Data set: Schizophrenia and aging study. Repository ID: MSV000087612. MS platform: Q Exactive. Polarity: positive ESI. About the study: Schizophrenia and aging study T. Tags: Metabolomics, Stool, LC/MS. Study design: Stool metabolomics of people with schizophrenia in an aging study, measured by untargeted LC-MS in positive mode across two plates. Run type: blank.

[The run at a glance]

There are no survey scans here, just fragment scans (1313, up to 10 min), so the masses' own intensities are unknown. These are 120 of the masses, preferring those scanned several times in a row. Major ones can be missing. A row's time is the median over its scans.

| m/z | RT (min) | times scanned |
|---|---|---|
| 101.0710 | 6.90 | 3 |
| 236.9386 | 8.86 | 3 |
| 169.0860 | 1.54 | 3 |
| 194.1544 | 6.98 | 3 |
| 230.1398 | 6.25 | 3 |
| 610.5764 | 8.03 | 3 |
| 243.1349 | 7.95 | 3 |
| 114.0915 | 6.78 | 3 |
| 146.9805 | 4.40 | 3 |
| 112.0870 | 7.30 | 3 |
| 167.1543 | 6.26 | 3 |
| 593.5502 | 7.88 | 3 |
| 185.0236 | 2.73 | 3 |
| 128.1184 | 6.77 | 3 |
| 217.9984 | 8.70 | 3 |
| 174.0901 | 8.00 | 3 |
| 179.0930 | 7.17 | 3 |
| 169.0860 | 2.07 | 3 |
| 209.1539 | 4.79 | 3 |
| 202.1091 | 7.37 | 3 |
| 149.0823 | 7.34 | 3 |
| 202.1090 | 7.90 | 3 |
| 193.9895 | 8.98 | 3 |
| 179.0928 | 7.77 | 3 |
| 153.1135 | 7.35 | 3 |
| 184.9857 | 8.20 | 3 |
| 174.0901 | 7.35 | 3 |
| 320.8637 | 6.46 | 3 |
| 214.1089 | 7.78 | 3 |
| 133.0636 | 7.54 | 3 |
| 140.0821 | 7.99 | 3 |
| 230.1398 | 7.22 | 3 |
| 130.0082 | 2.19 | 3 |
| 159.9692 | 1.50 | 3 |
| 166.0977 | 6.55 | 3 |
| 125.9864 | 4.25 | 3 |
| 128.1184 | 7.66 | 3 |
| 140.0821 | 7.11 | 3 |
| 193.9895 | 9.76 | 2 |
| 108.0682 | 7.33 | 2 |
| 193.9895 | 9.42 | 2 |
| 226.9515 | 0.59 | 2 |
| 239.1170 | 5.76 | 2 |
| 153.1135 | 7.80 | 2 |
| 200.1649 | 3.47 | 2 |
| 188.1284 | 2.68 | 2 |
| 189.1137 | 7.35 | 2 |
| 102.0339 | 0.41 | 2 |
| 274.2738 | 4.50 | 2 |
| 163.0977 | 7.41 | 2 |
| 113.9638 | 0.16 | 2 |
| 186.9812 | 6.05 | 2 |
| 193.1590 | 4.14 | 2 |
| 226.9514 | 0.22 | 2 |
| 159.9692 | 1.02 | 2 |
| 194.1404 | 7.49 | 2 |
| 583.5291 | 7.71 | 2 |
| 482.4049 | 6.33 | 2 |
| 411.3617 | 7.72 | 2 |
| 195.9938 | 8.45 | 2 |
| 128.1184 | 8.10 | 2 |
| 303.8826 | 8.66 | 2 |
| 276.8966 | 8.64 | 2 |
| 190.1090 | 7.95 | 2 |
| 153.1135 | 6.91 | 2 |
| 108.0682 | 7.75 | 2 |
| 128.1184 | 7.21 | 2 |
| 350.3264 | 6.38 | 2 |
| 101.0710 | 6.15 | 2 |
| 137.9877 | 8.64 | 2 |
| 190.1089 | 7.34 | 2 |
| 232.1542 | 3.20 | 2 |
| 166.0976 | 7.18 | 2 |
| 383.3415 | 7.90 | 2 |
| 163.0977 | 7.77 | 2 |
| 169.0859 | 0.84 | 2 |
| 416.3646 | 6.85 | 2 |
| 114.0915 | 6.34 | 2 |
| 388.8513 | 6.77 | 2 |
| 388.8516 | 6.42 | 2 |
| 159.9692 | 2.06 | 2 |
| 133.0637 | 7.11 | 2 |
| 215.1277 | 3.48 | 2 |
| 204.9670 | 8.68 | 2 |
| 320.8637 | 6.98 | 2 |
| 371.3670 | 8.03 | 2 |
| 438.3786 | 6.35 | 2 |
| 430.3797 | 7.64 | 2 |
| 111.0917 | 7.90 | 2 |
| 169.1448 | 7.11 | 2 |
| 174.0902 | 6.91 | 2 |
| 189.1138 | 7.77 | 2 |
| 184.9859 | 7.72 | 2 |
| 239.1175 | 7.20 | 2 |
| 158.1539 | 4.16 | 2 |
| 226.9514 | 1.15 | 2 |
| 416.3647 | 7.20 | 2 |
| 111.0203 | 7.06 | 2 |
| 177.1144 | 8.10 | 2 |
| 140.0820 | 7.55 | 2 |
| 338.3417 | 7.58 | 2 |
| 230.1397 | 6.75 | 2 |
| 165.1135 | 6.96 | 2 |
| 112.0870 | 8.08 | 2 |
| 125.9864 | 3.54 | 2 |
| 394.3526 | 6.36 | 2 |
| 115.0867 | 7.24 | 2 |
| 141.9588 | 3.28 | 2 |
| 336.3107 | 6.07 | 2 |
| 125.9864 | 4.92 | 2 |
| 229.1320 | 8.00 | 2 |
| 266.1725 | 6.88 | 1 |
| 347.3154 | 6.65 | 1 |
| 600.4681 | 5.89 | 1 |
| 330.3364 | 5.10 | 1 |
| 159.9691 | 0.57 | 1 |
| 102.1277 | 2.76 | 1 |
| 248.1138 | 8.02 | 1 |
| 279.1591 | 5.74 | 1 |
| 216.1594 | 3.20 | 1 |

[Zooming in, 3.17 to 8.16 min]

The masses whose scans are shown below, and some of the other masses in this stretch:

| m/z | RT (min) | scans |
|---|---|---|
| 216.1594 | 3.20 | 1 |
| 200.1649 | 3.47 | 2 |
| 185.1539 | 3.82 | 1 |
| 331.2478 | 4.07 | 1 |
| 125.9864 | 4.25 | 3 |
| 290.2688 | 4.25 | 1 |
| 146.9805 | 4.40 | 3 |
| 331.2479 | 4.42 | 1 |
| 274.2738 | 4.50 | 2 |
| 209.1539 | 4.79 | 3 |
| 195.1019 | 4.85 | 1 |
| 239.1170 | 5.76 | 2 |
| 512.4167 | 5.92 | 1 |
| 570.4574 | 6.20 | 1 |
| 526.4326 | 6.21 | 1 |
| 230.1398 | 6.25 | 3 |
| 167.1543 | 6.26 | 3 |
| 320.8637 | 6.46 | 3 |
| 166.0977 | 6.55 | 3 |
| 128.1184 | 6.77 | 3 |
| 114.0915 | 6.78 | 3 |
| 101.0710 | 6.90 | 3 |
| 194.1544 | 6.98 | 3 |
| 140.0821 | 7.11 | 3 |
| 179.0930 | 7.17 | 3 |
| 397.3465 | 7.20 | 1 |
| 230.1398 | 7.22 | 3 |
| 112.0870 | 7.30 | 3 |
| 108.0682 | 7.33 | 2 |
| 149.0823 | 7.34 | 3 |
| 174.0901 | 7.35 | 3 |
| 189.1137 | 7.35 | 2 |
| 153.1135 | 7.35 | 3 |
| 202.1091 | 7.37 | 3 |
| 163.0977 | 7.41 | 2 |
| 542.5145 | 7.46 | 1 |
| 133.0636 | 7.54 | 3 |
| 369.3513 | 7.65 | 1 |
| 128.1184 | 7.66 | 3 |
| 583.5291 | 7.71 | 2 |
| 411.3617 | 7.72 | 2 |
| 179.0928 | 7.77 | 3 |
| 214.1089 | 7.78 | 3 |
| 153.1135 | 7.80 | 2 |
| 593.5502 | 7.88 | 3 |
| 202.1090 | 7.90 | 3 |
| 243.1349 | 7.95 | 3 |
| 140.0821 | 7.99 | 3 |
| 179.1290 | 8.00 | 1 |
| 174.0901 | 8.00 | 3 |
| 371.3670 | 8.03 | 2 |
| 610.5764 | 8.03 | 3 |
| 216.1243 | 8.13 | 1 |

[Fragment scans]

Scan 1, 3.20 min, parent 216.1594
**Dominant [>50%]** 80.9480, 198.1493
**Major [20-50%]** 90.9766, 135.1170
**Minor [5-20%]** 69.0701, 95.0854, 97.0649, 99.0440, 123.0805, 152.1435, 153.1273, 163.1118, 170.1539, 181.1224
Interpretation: The ion is C11H22NO3+.
Peak assignments: 69.0701: C5H9+ | 95.0854: C7H11+ | 97.0649: C6H9O+ | 99.0440: C5H7O2+ | 123.0805: C8H11O+ | 135.1170: C10H15+ | 152.1435: C10H18N+ (CH2O2 + H2O lost) | 153.1273: C10H17O+ (CH5NO2 lost) | 163.1118: C11H15O+ (2 H2O + NH3 lost) | 170.1539: C10H20NO+ (CH2O2 lost) | 181.1224: C11H17O2+ (H2O + NH3 lost) | 198.1493: C11H20NO2+ (H2O lost)

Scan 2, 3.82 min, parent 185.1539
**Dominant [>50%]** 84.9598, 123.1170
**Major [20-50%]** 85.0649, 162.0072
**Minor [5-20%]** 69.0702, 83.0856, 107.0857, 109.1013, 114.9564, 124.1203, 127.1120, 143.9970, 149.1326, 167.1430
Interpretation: Likely formula C11H20O2 ([M+H]+, ion C11H21O2+).
Peak assignments: 69.0702: C5H9+ | 83.0856: C6H11+ | 85.0649: C5H9O+ | 107.0857: C8H11+ | 109.1013: C8H13+ (C3H8O2 lost) | 123.1170: C9H15+ (C2H6O2 lost) | 127.1120: C8H15O+ (C3H6O lost) | 149.1326: C11H17+ (2 H2O lost) | 167.1430: C11H19O+ (H2O lost)

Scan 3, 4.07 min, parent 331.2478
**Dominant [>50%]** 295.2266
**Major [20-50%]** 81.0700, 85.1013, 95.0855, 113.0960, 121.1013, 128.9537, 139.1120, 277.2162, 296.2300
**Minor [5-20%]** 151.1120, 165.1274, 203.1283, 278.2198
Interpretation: Likely formula C18H34O5 ([M+H]+, ion C18H35O5+).
Peak assignments: 81.0700: C6H9+ | 85.1013: C6H13+ | 95.0855: C7H11+ | 113.0960: C7H13O+ | 121.1013: C9H13+ | 139.1120: C9H15O+ | 151.1120: C10H15O+ | 165.1274: C11H17O+ | 203.1283: C10H19O4+ | 277.2162: C18H29O2+ (3 H2O lost) | 295.2266: C18H31O3+ (2 H2O lost)

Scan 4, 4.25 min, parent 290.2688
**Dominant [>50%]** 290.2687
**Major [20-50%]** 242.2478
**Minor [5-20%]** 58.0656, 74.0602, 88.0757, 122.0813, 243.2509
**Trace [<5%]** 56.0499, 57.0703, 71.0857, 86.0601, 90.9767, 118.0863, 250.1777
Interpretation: Likely formula C16H35NO3 ([M+H]+, ion C16H36NO3+).
Chance of each structure for C16H35NO3 [M+H]+: N,N-bis(2-hydroxyethyl)dodecan-1-amine oxide, CCCCCCCCCCCC[N+]([O-])(CCO)CCO: 0.49 | other: 0.51
Peak assignments: 56.0499: C3H6N+ | 57.0703: C4H9+ | 58.0656: C3H8N+ | 71.0857: C5H11+ | 74.0602: C3H8NO+ | 86.0601: C4H8NO+ | 88.0757: C4H10NO+ | 118.0863: C5H12NO2+ | 122.0813: C4H12NO3+ | 242.2478: C15H32NO+ (CH4O2 lost) | 290.2687: C16H36NO3+ (precursor)

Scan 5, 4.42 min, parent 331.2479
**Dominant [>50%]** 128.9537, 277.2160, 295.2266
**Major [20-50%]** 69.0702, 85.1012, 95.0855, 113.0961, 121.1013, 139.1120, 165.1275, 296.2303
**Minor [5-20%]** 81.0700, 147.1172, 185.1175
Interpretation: Likely formula C18H34O5 ([M+H]+, ion C18H35O5+).
Peak assignments: 69.0702: C5H9+ | 81.0700: C6H9+ | 85.1012: C6H13+ | 95.0855: C7H11+ | 113.0961: C7H13O+ | 121.1013: C9H13+ | 139.1120: C9H15O+ | 147.1172: C11H15+ | 165.1275: C11H17O+ | 185.1175: C10H17O3+ | 277.2160: C18H29O2+ (3 H2O lost) | 295.2266: C18H31O3+ (2 H2O lost)

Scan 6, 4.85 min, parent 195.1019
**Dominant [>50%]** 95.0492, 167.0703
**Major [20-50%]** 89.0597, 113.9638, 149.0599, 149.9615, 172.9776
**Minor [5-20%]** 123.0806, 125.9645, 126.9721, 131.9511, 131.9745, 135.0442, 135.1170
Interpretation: Likely formula C11H14O3 ([M+H]+, ion C11H15O3+).
Chance of each structure for C11H14O3 [M+H]+: Ethyl 4-ethoxybenzoate, CCOC(=O)c1ccc(OCC)cc1: 0.46 | other: 0.54
Peak assignments: 95.0492: C6H7O+ | 123.0806: C8H11O+ (C3H4O2 lost) | 135.0442: C8H7O2+ (C3H8O lost) | 149.0599: C9H9O2+ (C2H6O lost) | 167.0703: C9H11O3+ (C2H4 lost)

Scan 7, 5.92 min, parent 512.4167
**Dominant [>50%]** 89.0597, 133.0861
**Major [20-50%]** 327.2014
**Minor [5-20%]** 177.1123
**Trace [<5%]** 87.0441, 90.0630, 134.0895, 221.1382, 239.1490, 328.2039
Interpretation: Likely formula C26H54O8 ([M+NH4]+, ion C26H58NO8+).
Peak assignments: 89.0597: C4H9O2+ | 133.0861: C6H13O3+ | 177.1123: C8H17O4+ | 327.2014: C14H31O8+

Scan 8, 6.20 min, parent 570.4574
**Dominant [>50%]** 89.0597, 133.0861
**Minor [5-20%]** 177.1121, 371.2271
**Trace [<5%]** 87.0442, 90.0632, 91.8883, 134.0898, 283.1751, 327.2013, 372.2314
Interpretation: Likely formula C29H60O9 ([M+NH4]+, ion C29H64NO9+). Likely class: Organooxygen compounds.
Chance of each structure for C29H60O9 [M+NH4]+: CCCCCCCCCCCC(C)OCCOCCOCCOCCOCCOCCOCCOCCO: 0.26 | CCCCCCCCCCCCCOCCOCCOCCOCCOCCOCCOCCOCCO: 0.14 | CCCCCCCCCCC(CC)OCCOCCOCCOCCOCCOCCOCCOCCO (in silico): 0.04 | CCCCCCC(CCCCCC)OCCOCCOCCOCCOCCOCCOCCOCCO (in silico): 0.03 | other: 0.53
Peak assignments: 87.0442: C4H7O2+ | 89.0597: C4H9O2+ | 133.0861: C6H13O3+ | 177.1121: C8H17O4+ | 371.2271: C16H35O9+

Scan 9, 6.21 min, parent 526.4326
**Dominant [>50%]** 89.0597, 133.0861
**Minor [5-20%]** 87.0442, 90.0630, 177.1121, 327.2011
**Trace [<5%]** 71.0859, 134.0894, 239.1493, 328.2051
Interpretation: Likely formula C27H56O8 ([M+NH4]+, ion C27H60NO8+). Likely class: Organooxygen compounds.
Chance of each structure for C27H56O8 [M+NH4]+: CCCCCCCCCCCCCOCCOCCOCCOCCOCCOCCOCCO: 0.19 | CCCCCCCCCCCC(C)OCCOCCOCCOCCOCCOCCOCCO (in silico): 0.10 | other: 0.71
Peak assignments: 87.0442: C4H7O2+ | 327.2011: C14H31O8+

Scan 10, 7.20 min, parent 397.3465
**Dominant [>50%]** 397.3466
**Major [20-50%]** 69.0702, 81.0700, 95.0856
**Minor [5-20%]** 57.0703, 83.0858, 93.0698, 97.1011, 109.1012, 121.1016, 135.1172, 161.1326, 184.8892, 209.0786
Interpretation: The ion is C28H45O+.
Chance of each structure: Vitamin D2, C=C1CCC(O)CC1=CC=C1CCCC2(C)C1CCC2C(C)C=CC(C)C(C)C as [M+H]+: 0.15 | 2-(4-hydroxyphenyl)ethyl icosanoate, CCCCCCCCCCCCCCCCCCCC(=O)OCCc1ccc(O)cc1 as [M+H-2H2O]+: 0.04 | other: 0.81
Peak assignments: 57.0703: C4H9+ | 69.0702: C5H9+ | 81.0700: C6H9+ | 83.0858: C6H11+ | 93.0698: C7H9+ | 95.0856: C7H11+ | 97.1011: C7H13+ | 109.1012: C8H13+ | 121.1016: C9H13+ | 135.1172: C10H15+ | 161.1326: C12H17+ | 397.3466: C28H45O+ (precursor)

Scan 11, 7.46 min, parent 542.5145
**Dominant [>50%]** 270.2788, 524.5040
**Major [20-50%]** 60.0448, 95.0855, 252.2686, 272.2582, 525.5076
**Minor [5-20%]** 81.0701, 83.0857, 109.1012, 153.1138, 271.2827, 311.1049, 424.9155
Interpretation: Likely formula C33H67NO4 ([M+H]+, ion C33H68NO4+). Likely class: Sphingolipids.
Peak assignments: 60.0448: C2H6NO+ | 81.0701: C6H9+ | 83.0857: C6H11+ | 95.0855: C7H11+ | 109.1012: C8H13+ | 252.2686: C17H34N+ | 270.2788: C17H36NO+ | 272.2582: C16H34NO2+ | 524.5040: C33H66NO3+ (H2O lost)

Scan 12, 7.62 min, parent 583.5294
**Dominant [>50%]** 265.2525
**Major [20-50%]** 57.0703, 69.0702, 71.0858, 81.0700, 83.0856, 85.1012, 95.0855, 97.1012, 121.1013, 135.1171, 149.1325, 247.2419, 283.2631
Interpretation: Tentative composition C36H71O5+.
Chance of each structure for C36H70O5 [M+H]+: 12-(12-hydroxyoctadecanoyloxy)octadecanoic acid, CCCCCCC(O)CCCCCCCCCCC(=O)OC(CCCCCC)CCCCCCCCCCC(=O)O: 0.05 | 2-(2-hexadecanoyloxyethoxy)ethyl hexadecanoate, CCCCCCCCCCCCCCCC(=O)OCCOCCOC(=O)CCCCCCCCCCCCCCC: 0.04 | 8-hydroxyoctadecanoyl 8-hydroxyoctadecanoate, CCCCCCCCCCC(O)CCCCCCC(=O)OC(=O)CCCCCCC(O)CCCCCCCCCC: 0.04 | other: 0.87
Peak assignments: 57.0703: C4H9+ | 69.0702: C5H9+ | 71.0858: C5H11+ | 81.0700: C6H9+ | 83.0856: C6H11+ | 85.1012: C6H13+ | 95.0855: C7H11+ | 97.1012: C7H13+ | 121.1013: C9H13+ | 135.1171: C10H15+ | 149.1325: C11H17+ | 247.2419: C18H31+ | 265.2525: C18H33O+ | 283.2631: C18H35O2+

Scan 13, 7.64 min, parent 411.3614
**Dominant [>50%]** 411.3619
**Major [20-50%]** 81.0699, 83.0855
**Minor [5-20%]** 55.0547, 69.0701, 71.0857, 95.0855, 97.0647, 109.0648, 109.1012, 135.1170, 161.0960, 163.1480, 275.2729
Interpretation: The ion is C29H47O+.
Chance of each structure for C29H46O [M+H]+: CCC(CCC(C)C1CCC2C3CC=C4CC(=O)C=CC4(C)C3CCC12C)C(C)C: 0.15 | Stigmasta-3,5-dien-7-one, CCC(CCC(C)C1CCC2C3C(=O)C=C4C=CCCC4(C)C3CCC12C)C(C)C: 0.11 | other: 0.74
Peak assignments: 55.0547: C4H7+ | 69.0701: C5H9+ | 71.0857: C5H11+ | 81.0699: C6H9+ | 83.0855: C6H11+ | 95.0855: C7H11+ | 97.0647: C6H9O+ | 109.0648: C7H9O+ | 109.1012: C8H13+ | 135.1170: C10H15+ | 161.0960: C11H13O+ | 163.1480: C12H19+ | 275.2729: C20H35+ | 411.3619: C29H47O+ (precursor)

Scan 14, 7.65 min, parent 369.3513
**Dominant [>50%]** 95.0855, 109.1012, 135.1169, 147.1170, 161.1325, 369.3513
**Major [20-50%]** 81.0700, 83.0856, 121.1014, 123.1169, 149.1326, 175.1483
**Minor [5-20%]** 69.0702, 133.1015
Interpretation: The ion is C27H45+. Likely class: Steroids and steroid derivatives.
Peak assignments: 69.0702: C5H9+ | 81.0700: C6H9+ | 83.0856: C6H11+ | 95.0855: C7H11+ | 109.1012: C8H13+ | 121.1014: C9H13+ | 123.1169: C9H15+ | 133.1015: C10H13+ | 135.1169: C10H15+ | 147.1170: C11H15+ | 149.1326: C11H17+ | 161.1325: C12H17+ | 175.1483: C13H19+ | 369.3513: C27H45+ (precursor)

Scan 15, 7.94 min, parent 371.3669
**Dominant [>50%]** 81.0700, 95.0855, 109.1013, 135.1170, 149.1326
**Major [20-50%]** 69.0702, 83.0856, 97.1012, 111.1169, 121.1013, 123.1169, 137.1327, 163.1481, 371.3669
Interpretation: The ion is C27H47+. Likely class: Steroids and steroid derivatives.
Peak assignments: 69.0702: C5H9+ | 81.0700: C6H9+ | 83.0856: C6H11+ | 95.0855: C7H11+ | 97.1012: C7H13+ | 109.1013: C8H13+ | 111.1169: C8H15+ | 121.1013: C9H13+ | 123.1169: C9H15+ | 135.1170: C10H15+ | 137.1327: C10H17+ | 149.1326: C11H17+ | 163.1481: C12H19+ | 371.3669: C27H47+ (precursor)

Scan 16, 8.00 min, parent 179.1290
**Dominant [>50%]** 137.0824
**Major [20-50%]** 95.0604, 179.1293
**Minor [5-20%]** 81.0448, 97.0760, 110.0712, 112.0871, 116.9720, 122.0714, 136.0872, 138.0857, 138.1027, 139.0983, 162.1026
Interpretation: The ion is C9H15N4+.
Peak assignments: 81.0448: C4H5N2+ (C5H10N2 lost) | 95.0604: C5H7N2+ (C4H8N2 lost) | 97.0760: C5H9N2+ (C4H6N2 lost) | 110.0712: C5H8N3+ (C4H7N lost) | 112.0871: C5H10N3+ (C4H5N lost) | 122.0714: C6H8N3+ (C3H7N lost) | 136.0872: C7H10N3+ (C2H5N lost) | 137.0824: C6H9N4+ (C3H6 lost) | 138.1027: C7H12N3+ (C2H3N lost) | 139.0983: C6H11N4+ (C3H4 lost) | 162.1026: C9H12N3+ (NH3 lost) | 179.1293: C9H15N4+ (precursor)

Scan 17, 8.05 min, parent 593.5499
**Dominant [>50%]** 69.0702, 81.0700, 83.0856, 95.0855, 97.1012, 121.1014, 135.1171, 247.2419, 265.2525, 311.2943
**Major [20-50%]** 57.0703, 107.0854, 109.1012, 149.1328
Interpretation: The ion is C38H73O4+. Likely class: Fatty Acyls.
Peak assignments: 57.0703: C4H9+ | 69.0702: C5H9+ | 81.0700: C6H9+ | 83.0856: C6H11+ | 95.0855: C7H11+ | 97.1012: C7H13+ | 107.0854: C8H11+ | 109.1012: C8H13+ | 121.1014: C9H13+ | 135.1171: C10H15+ | 149.1328: C11H17+ | 247.2419: C18H31+ | 265.2525: C18H33O+ | 311.2943: C20H39O2+

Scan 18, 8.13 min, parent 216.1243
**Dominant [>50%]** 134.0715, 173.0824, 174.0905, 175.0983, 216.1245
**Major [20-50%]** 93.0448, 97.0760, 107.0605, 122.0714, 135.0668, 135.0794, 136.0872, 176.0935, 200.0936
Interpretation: Tentative composition C11H14N5+. This ion alone may not settle the call.
Peak assignments: 93.0448: C5H5N2+ | 97.0760: C5H9N2+ | 107.0605: C6H7N2+ | 122.0714: C6H8N3+ (C5H6N2 lost) | 134.0715: C7H8N3+ (C4H6N2 lost) | 135.0668: C6H7N4+ (C5H7N lost) | 135.0794: C7H9N3+• | 136.0872: C7H10N3+ (C4H4N2 lost) | 173.0824: C9H9N4+ (C2H5N lost) | 174.0905: C9H10N4+• | 175.0983: C9H11N4+ (C2H3N lost) | 200.0936: C10H10N5+ (CH4 lost) | 216.1245: C11H14N5+ (precursor)

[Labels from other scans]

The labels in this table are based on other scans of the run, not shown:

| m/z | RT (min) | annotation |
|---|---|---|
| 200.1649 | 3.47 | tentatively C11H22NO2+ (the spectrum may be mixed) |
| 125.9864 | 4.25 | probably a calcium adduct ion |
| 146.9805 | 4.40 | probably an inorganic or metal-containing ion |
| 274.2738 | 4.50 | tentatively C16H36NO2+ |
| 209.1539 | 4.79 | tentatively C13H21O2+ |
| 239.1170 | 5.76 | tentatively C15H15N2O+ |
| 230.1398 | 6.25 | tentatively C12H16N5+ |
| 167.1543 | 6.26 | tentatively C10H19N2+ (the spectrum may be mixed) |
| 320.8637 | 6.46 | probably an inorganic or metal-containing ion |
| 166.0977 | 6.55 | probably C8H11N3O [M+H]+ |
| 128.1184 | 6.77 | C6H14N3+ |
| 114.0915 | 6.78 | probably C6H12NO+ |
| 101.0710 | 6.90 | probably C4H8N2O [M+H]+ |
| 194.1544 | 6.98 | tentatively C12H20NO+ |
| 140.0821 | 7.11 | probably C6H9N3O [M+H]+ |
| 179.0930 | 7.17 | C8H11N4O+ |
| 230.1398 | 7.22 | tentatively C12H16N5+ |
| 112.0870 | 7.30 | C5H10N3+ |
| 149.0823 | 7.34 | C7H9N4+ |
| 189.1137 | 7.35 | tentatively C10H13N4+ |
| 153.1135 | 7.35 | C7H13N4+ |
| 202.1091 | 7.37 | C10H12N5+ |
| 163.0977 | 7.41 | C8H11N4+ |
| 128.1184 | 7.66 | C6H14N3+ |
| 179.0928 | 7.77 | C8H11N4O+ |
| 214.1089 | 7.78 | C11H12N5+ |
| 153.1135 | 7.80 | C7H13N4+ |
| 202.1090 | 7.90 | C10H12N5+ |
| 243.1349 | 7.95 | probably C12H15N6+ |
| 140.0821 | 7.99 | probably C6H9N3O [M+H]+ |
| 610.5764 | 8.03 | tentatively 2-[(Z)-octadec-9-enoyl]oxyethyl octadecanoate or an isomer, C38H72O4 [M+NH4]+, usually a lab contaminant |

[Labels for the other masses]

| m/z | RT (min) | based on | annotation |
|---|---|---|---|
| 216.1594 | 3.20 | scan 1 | C11H22NO3+ |
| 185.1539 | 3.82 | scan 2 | probably C11H20O2 [M+H]+ |
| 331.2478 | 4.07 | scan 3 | probably C18H34O5 [M+H]+ |
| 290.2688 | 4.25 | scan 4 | probably C16H35NO3 [M+H]+ |
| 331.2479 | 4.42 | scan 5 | probably C18H34O5 [M+H]+ |
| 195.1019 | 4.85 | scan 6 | probably C11H14O3 [M+H]+ |
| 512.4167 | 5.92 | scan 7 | probably C26H54O8 [M+NH4]+, in a PEG-type series, so probably a contaminant |
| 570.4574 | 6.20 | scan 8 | probably C29H60O9 [M+NH4]+, in a PEG-type series, so probably a contaminant |
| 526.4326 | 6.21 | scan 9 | probably C27H56O8 [M+NH4]+, in a PEG-type series, so probably a contaminant |
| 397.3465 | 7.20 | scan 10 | C28H45O+ |
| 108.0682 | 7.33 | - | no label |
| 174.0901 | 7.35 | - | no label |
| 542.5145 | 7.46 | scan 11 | probably C33H67NO4 [M+H]+ |
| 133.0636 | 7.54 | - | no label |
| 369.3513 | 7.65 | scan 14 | C27H45+ |
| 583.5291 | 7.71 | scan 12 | tentatively C36H71O5+ |
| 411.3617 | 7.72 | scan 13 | C29H47O+ |
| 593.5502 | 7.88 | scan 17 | C38H73O4+ |
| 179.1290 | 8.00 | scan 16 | C9H15N4+ |
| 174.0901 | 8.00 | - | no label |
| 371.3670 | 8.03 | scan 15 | C27H47+ |
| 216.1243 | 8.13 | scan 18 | tentatively C11H14N5+ |